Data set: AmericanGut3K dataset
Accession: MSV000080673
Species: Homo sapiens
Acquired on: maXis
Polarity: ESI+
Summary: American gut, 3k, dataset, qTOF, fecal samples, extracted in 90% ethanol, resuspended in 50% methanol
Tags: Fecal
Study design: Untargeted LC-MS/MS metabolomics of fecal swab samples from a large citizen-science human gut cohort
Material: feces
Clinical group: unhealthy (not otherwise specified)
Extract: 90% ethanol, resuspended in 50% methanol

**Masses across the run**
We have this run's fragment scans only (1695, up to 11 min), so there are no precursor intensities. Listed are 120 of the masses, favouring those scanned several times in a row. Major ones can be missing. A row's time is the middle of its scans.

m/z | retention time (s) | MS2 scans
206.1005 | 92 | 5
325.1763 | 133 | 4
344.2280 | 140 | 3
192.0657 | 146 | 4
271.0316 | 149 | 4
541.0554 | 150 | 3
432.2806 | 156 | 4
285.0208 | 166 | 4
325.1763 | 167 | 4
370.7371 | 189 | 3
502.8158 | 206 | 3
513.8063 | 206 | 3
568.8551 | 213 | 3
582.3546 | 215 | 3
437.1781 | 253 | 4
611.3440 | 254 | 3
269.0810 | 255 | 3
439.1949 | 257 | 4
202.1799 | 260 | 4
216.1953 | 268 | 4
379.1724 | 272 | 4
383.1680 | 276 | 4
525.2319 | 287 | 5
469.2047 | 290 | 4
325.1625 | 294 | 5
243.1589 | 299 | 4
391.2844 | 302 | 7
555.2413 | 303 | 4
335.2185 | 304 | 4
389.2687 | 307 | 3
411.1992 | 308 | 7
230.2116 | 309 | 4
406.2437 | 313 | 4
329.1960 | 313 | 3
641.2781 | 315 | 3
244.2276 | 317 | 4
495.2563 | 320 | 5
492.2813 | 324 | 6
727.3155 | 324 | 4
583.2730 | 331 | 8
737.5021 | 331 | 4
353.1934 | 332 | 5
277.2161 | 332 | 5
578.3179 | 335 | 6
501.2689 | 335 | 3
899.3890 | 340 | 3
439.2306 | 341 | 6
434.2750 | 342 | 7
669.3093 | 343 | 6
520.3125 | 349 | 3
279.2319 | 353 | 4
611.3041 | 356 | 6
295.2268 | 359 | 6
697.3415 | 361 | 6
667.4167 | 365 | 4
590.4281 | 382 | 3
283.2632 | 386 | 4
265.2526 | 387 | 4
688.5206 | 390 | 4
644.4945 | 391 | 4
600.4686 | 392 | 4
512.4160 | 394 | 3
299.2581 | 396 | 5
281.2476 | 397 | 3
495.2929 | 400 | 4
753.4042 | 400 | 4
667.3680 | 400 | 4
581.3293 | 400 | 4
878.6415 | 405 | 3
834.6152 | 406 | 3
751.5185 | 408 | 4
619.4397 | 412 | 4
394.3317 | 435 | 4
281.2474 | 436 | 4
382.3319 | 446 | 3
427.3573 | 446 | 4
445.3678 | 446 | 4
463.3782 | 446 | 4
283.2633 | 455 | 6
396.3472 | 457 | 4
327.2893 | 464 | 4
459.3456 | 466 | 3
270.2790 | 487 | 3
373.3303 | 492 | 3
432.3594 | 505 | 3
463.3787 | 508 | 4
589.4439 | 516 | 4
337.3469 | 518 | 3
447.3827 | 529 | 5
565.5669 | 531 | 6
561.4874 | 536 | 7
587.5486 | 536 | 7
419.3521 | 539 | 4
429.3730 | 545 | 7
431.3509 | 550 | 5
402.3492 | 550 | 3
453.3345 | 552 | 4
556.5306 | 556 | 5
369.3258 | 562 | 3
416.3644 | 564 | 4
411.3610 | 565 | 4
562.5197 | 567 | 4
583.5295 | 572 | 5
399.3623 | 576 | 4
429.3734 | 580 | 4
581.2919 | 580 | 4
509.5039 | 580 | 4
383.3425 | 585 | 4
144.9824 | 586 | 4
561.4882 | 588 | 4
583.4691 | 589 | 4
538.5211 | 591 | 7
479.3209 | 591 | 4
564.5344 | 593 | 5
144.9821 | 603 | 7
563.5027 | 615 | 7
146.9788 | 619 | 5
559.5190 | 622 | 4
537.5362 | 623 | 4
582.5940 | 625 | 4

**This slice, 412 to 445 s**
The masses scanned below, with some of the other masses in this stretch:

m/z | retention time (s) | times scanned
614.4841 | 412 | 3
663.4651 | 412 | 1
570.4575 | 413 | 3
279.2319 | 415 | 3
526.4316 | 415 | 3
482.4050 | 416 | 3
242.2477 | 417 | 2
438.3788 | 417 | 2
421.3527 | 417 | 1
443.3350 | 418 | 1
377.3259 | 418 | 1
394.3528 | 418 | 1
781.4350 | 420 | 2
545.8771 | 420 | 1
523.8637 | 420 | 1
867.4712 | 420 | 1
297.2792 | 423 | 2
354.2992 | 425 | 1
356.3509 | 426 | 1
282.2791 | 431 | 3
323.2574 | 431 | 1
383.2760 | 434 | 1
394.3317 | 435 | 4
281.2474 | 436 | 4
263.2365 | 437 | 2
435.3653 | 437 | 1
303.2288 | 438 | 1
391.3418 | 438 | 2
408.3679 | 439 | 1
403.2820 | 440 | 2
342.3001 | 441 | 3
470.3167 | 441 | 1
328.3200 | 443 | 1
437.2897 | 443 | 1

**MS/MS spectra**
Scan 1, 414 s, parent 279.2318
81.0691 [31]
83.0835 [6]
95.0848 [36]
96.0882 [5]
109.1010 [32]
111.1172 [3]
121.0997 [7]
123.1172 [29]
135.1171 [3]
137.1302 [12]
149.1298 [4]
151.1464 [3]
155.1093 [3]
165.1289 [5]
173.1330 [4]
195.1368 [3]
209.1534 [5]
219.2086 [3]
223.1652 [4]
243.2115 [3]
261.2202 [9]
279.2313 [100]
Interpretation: Probably FA 18:3, C18H30O2, as [M+H]+. (p = 0.80).
Peak formulas, by exact mass:
- 81.0691 C6H9+
- 95.0848 C7H11+
- 109.1010 C8H13+
- 111.1172 C8H15+
- 123.1172 C9H15+
- 135.1171 C10H15+
- 209.1534 C13H21O2+ (C5H10 lost)
- 243.2115 C18H27+ (2 H2O lost)
- 279.2313 C18H31O2+ precursor

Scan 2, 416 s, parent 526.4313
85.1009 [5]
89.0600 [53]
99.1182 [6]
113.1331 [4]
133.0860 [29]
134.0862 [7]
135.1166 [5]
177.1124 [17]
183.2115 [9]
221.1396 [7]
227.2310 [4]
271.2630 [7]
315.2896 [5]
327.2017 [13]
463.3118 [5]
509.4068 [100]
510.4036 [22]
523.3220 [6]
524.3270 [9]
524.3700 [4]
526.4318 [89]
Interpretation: C27H60NO8+; most likely C27H56O8 as [M+NH4]+. No structure assigned. (p = 0.88). Class: Organooxygen compounds.
Possible structures for C27H56O8 [M+NH4]+ (probability):
- 0.22 CCCCCCCCCCCCCOCCOCCOCCOCCOCCOCCOCCO
- 0.16 CC(C)CCCCCCCCCCOCCOCCOCCOCCOCCOCCOCCO
- 0.62 something else
Peak formulas, by exact mass:
- 85.1009 C6H13+
- 113.1331 C8H17+
- 135.1166 C10H15+
- 183.2115 C13H27+
- 271.2630 C17H35O2+
- 327.2017 C14H31O8+
- 509.4068 C27H57O8+ (NH3 lost)
- 526.4318 C27H60NO8+ precursor

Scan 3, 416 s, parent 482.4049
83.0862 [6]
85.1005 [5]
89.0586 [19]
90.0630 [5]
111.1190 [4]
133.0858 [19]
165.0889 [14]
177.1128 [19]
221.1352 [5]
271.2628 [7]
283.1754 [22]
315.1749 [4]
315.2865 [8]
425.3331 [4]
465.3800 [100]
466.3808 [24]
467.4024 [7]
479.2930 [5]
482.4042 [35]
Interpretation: Tentative composition C25H56NO7+. Another ion of the same compound would help confirm this. (p = 0.75).
Peak formulas, by exact mass:
- 83.0862 C6H11+
- 85.1005 C6H13+
- 283.1754 C12H27O7+
- 465.3800 C25H53O7+ (NH3 lost)
- 482.4042 C25H56NO7+ precursor

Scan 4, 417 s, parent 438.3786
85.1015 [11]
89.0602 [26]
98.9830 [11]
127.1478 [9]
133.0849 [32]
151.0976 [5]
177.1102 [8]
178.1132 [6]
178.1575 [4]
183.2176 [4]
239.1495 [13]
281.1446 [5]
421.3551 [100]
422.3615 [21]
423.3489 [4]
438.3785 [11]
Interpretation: Tentative composition C23H52NO6+. Another ion of the same compound would help confirm this.

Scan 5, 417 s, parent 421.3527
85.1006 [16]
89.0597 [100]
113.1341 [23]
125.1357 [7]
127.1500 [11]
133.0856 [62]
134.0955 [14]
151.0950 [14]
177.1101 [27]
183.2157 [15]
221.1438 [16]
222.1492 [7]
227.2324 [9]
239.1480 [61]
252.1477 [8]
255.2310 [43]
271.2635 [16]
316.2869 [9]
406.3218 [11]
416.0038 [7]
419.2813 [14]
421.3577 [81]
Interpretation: Low-mass fragments fit 133.0856 C6H13O3+, 89.0597 C4H9O2+. Possible markers: 133.0856 (polyethylene glycol unit), 89.0597 (polyethylene glycol unit). No formula scored well. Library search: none.

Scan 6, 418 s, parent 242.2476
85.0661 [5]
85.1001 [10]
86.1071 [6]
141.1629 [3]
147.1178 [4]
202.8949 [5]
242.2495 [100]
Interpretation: Composition C15H32NO+; not identified further. A better scan would help confirm this.

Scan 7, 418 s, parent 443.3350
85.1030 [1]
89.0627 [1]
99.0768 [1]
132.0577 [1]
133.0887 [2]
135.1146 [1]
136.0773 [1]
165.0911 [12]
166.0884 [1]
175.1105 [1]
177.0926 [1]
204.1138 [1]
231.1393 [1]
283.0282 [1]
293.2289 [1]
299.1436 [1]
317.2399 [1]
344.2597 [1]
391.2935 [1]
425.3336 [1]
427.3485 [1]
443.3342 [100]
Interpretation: C23H48NaO6+; most likely C23H48O6 as [M+Na]+. No structure assigned. Another ion of the same compound would help confirm this. (p = 0.80).
Peak formulas, by exact mass:
- 165.0911 C10H13O2+
- 443.3342 C23H48NaO6+ precursor

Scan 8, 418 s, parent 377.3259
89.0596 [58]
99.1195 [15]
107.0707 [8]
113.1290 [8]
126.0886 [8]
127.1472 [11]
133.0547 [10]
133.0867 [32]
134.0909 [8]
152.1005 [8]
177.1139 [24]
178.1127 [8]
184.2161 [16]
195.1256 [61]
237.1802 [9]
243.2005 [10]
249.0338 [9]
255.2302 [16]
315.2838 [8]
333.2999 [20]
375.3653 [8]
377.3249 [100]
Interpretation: Composition C21H45O5+; not identified further. A better scan would help confirm this.

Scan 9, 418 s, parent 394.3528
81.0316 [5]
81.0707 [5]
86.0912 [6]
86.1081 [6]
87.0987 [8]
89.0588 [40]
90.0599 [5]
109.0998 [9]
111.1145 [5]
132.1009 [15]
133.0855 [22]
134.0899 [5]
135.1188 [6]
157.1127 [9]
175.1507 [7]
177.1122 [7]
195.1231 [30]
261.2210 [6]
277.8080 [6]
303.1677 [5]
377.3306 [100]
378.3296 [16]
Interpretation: Tentative composition C21H48NO5+.

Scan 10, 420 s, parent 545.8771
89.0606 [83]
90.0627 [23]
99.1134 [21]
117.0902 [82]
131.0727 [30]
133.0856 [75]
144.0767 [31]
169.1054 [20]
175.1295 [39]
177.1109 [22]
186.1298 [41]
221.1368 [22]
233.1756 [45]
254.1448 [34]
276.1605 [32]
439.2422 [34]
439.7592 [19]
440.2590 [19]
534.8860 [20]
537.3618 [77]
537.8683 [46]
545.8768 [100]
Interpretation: Low-mass fragments fit 144.0767 C5H10N3O2+, 133.0856 C6H13O3+. Possible markers: 133.0856 (polyethylene glycol unit). No formula scored well. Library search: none.

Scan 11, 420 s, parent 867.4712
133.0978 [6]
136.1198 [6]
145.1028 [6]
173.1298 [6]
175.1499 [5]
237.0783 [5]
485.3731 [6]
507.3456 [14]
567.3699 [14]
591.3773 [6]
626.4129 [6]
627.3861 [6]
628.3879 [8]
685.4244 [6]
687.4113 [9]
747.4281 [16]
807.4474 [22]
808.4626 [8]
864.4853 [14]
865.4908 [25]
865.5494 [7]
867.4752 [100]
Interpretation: Tentative composition C43H72NaO16+.

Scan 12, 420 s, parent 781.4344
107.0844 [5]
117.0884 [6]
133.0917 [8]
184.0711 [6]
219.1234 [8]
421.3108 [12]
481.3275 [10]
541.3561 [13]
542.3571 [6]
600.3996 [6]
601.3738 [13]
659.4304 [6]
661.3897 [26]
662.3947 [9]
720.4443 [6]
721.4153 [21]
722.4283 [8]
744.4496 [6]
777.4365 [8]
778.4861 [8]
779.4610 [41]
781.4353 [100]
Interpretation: Tentative composition C39H66NaO14+.

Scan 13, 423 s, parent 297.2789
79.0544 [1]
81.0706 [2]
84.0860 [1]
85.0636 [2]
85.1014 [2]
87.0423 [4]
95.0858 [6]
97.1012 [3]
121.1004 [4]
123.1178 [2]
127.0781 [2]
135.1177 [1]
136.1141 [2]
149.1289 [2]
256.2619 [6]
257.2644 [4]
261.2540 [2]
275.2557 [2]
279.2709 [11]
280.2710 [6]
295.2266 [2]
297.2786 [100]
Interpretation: Tentative composition C19H37O2+.

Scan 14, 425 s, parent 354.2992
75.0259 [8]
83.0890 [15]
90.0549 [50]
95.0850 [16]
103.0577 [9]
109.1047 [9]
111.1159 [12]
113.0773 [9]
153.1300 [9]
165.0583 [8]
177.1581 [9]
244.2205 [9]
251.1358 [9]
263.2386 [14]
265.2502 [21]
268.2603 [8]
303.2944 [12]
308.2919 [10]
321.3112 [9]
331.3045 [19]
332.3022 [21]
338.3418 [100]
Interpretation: Composition C21H40NO3+; not identified further. A better scan would help confirm this. Much of the strong signal is not assigned to this ion.

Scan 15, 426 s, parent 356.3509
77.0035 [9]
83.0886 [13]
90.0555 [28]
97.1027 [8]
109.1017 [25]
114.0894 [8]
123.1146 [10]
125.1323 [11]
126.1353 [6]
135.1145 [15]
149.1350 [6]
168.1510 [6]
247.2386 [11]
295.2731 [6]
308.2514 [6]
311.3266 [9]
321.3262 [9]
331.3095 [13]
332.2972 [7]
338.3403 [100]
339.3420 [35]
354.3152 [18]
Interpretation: Composition C22H46NO2+; not identified further. A better scan would help confirm this.

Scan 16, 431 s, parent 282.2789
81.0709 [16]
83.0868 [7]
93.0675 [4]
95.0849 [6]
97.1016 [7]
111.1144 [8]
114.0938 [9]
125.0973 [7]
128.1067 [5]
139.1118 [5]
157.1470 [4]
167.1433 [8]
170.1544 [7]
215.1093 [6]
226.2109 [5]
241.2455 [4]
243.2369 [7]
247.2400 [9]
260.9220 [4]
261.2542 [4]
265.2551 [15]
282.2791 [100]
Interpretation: Tentatively the lipid FA 18:1 amide (C18H35NO, [M+H]+).

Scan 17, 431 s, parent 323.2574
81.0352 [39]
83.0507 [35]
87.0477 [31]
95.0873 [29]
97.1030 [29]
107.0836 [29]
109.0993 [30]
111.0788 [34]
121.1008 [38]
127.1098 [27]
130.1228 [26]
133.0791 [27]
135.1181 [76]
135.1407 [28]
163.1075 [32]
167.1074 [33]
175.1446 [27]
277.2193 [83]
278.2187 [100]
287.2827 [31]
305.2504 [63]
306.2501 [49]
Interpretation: Tentative composition C20H35O3+.

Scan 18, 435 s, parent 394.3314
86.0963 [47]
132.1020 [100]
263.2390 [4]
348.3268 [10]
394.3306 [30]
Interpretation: Tentatively the lipid FA 18:2 amide of leucine (C24H43NO3, [M+H]+). (p = 0.65).
Peak formulas, by exact mass:
- 86.0963 C5H12N+
- 132.1020 C6H14NO2+
- 348.3268 C23H42NO+ (CH2O2 lost)
- 394.3306 C24H44NO3+ precursor

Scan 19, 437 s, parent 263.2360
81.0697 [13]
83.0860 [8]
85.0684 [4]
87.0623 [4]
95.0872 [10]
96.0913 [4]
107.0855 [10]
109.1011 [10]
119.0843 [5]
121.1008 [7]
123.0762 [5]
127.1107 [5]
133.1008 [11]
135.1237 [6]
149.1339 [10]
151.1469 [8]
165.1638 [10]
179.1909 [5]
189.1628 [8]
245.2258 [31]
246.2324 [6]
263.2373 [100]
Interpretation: Tentative composition C18H31O+. Possibly formed in the source. (p = 0.83).
Peak formulas, by exact mass:
- 81.0697 C6H9+
- 83.0860 C6H11+
- 107.0855 C8H11+
- 109.1011 C8H13+
- 121.1008 C9H13+
- 133.1008 C10H13+
- 165.1638 C12H21+ (C6H10O lost)
- 245.2258 C18H29+ (H2O lost)
- 263.2373 C18H31O+ precursor

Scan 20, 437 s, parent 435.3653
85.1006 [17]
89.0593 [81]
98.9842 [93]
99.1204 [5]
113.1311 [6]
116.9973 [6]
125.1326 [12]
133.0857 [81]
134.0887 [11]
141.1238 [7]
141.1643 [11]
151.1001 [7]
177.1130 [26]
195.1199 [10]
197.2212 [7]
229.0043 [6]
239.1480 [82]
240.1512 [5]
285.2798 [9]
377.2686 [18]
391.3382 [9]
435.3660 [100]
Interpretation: Low-mass fragments fit 141.1643 C10H21+, 133.0857 C6H13O3+, 125.1326 C9H17+, 89.0593 C4H9O2+. Possible markers: 133.0857 (polyethylene glycol unit), 89.0593 (polyethylene glycol unit). No formula scored well. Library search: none.

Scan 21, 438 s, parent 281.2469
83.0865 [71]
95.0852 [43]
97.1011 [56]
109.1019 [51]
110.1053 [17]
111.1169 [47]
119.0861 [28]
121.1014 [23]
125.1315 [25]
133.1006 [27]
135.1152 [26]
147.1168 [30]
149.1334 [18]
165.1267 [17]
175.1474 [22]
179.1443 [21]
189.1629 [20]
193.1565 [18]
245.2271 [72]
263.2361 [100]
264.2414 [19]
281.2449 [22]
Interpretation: C18H33O2+; most likely C18H32O2 as [M+H]+. No structure assigned. (p = 0.83).
Peak formulas, by exact mass:
- 83.0865 C6H11+
- 95.0852 C7H11+
- 97.1011 C7H13+
- 109.1019 C8H13+
- 111.1169 C8H15+
- 119.0861 C9H11+
- 121.1014 C9H13+
- 125.1315 C9H17+
- 133.1006 C10H13+
- 147.1168 C11H15+
- 149.1334 C11H17+
- 165.1267 C11H17O+
- 245.2271 C18H29+ (2 H2O lost)
- 263.2361 C18H31O+ (H2O lost)
- 281.2449 C18H33O2+ precursor

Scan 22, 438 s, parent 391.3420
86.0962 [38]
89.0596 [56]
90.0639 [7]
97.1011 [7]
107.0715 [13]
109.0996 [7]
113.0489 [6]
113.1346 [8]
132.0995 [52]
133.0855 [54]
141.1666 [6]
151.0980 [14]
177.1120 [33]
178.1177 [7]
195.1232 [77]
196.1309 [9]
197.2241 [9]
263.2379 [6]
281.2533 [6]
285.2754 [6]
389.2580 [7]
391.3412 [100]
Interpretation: Low-mass fragments fit 151.0980 C7H11N4+, 133.0855 C6H13O3+, 97.1011 C7H13+, 89.0596 C4H9O2+, 86.0962 C5H12N+. Possible markers: 133.0855 (polyethylene glycol unit), 89.0596 (polyethylene glycol unit), 86.0962 (leucine or isoleucine immonium). No formula scored well. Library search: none.

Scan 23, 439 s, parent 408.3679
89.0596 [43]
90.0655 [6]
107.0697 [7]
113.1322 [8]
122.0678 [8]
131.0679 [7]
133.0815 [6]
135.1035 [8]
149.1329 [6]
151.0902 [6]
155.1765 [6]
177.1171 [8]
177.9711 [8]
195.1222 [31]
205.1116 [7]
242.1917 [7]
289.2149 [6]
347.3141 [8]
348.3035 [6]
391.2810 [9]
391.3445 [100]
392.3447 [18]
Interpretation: Tentative composition C22H50NO5+. A better scan would help confirm this.

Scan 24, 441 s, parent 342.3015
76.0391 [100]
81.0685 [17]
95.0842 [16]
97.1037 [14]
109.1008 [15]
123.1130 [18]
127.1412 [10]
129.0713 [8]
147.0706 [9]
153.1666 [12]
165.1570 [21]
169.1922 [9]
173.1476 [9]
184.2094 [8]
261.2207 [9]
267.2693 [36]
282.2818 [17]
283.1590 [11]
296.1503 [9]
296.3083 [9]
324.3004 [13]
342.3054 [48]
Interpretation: Tentatively N-octadecanoyl-glycine, CCCCCCCCCCCCCCCCCC(=O)NCC(=O)O or a related isomer (C20H39NO3, [M+H]+). A better scan would help confirm this. (p = 0.50).
Peak formulas, by exact mass:
- 76.0391 C2H6NO2+
- 109.1008 C8H13+
- 261.2207 C18H29O+
- 267.2693 C18H35O+ (C2H5NO2 lost)

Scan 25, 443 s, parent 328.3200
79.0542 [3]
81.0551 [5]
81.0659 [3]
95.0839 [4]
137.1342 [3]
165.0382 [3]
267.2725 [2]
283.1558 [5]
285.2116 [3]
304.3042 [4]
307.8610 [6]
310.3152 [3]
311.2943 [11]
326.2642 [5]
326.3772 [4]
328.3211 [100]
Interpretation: Tentative composition C20H42NO2+.

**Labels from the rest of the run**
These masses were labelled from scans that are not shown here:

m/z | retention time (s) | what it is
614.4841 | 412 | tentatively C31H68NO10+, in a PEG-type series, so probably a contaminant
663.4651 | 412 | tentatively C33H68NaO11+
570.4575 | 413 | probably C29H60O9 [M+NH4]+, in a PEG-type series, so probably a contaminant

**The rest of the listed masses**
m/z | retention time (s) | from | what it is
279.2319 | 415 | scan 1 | likely FA 18:3, C18H30O2 [M+H]+
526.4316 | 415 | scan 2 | probably C27H56O8 [M+NH4]+, in a PEG-type series, so probably a contaminant
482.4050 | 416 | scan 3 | tentatively C25H56NO7+, in a PEG-type series, so probably a contaminant
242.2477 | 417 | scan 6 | probably C15H32NO+
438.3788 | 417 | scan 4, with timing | probably [M+NH4]+ of the molecule that gives 443.3350 (C23H48O6)
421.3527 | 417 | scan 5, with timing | probably [M+H]+ of the molecule that gives 443.3350 (C23H48O6)
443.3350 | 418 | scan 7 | probably C23H48O6 [M+Na]+
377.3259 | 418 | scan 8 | probably C21H45O5+
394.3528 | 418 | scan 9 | tentatively C21H48NO5+, in a PEG-type series, so probably a contaminant
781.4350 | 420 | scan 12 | tentatively C39H66NaO14+
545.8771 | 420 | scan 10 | unlabelled
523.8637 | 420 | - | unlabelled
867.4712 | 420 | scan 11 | tentatively C43H72NaO16+
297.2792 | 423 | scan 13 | tentatively C19H37O2+
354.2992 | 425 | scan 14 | probably C21H40NO3+ (the spectrum may be mixed)
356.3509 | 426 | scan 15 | probably C22H46NO2+
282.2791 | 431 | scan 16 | tentatively FA 18:1 amide, C18H35NO [M+H]+, usually a lab contaminant
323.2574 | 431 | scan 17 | tentatively C20H35O3+
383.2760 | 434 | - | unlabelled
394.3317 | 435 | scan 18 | tentatively FA 18:2 amide of leucine, C24H43NO3 [M+H]+
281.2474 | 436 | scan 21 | probably C18H32O2 [M+H]+
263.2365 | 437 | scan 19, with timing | probably [M+H-H2O]+ of the molecule that gives 281.2474 (C18H32O2)
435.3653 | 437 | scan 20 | unlabelled
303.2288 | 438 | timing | probably [M+Na]+ of the molecule that gives 281.2474 (C18H32O2)
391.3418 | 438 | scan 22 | unlabelled
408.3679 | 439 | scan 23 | tentatively C22H50NO5+
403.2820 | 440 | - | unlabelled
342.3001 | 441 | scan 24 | tentatively N-octadecanoyl-glycine or an isomer, C20H39NO3 [M+H]+
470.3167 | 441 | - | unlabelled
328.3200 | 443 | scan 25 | tentatively C20H42NO2+
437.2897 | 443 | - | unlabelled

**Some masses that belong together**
- At 418 s, 3 masses probably come from one molecule, C23H48O6: 443.3350 [M+Na]+, 421.3527 [M+H]+ and 438.3788 [M+NH4]+.
- At 436 s, 3 masses probably come from one molecule, C18H32O2: 281.2474 [M+H]+, 303.2288 [M+Na]+ and 263.2365 [M+H-H2O]+.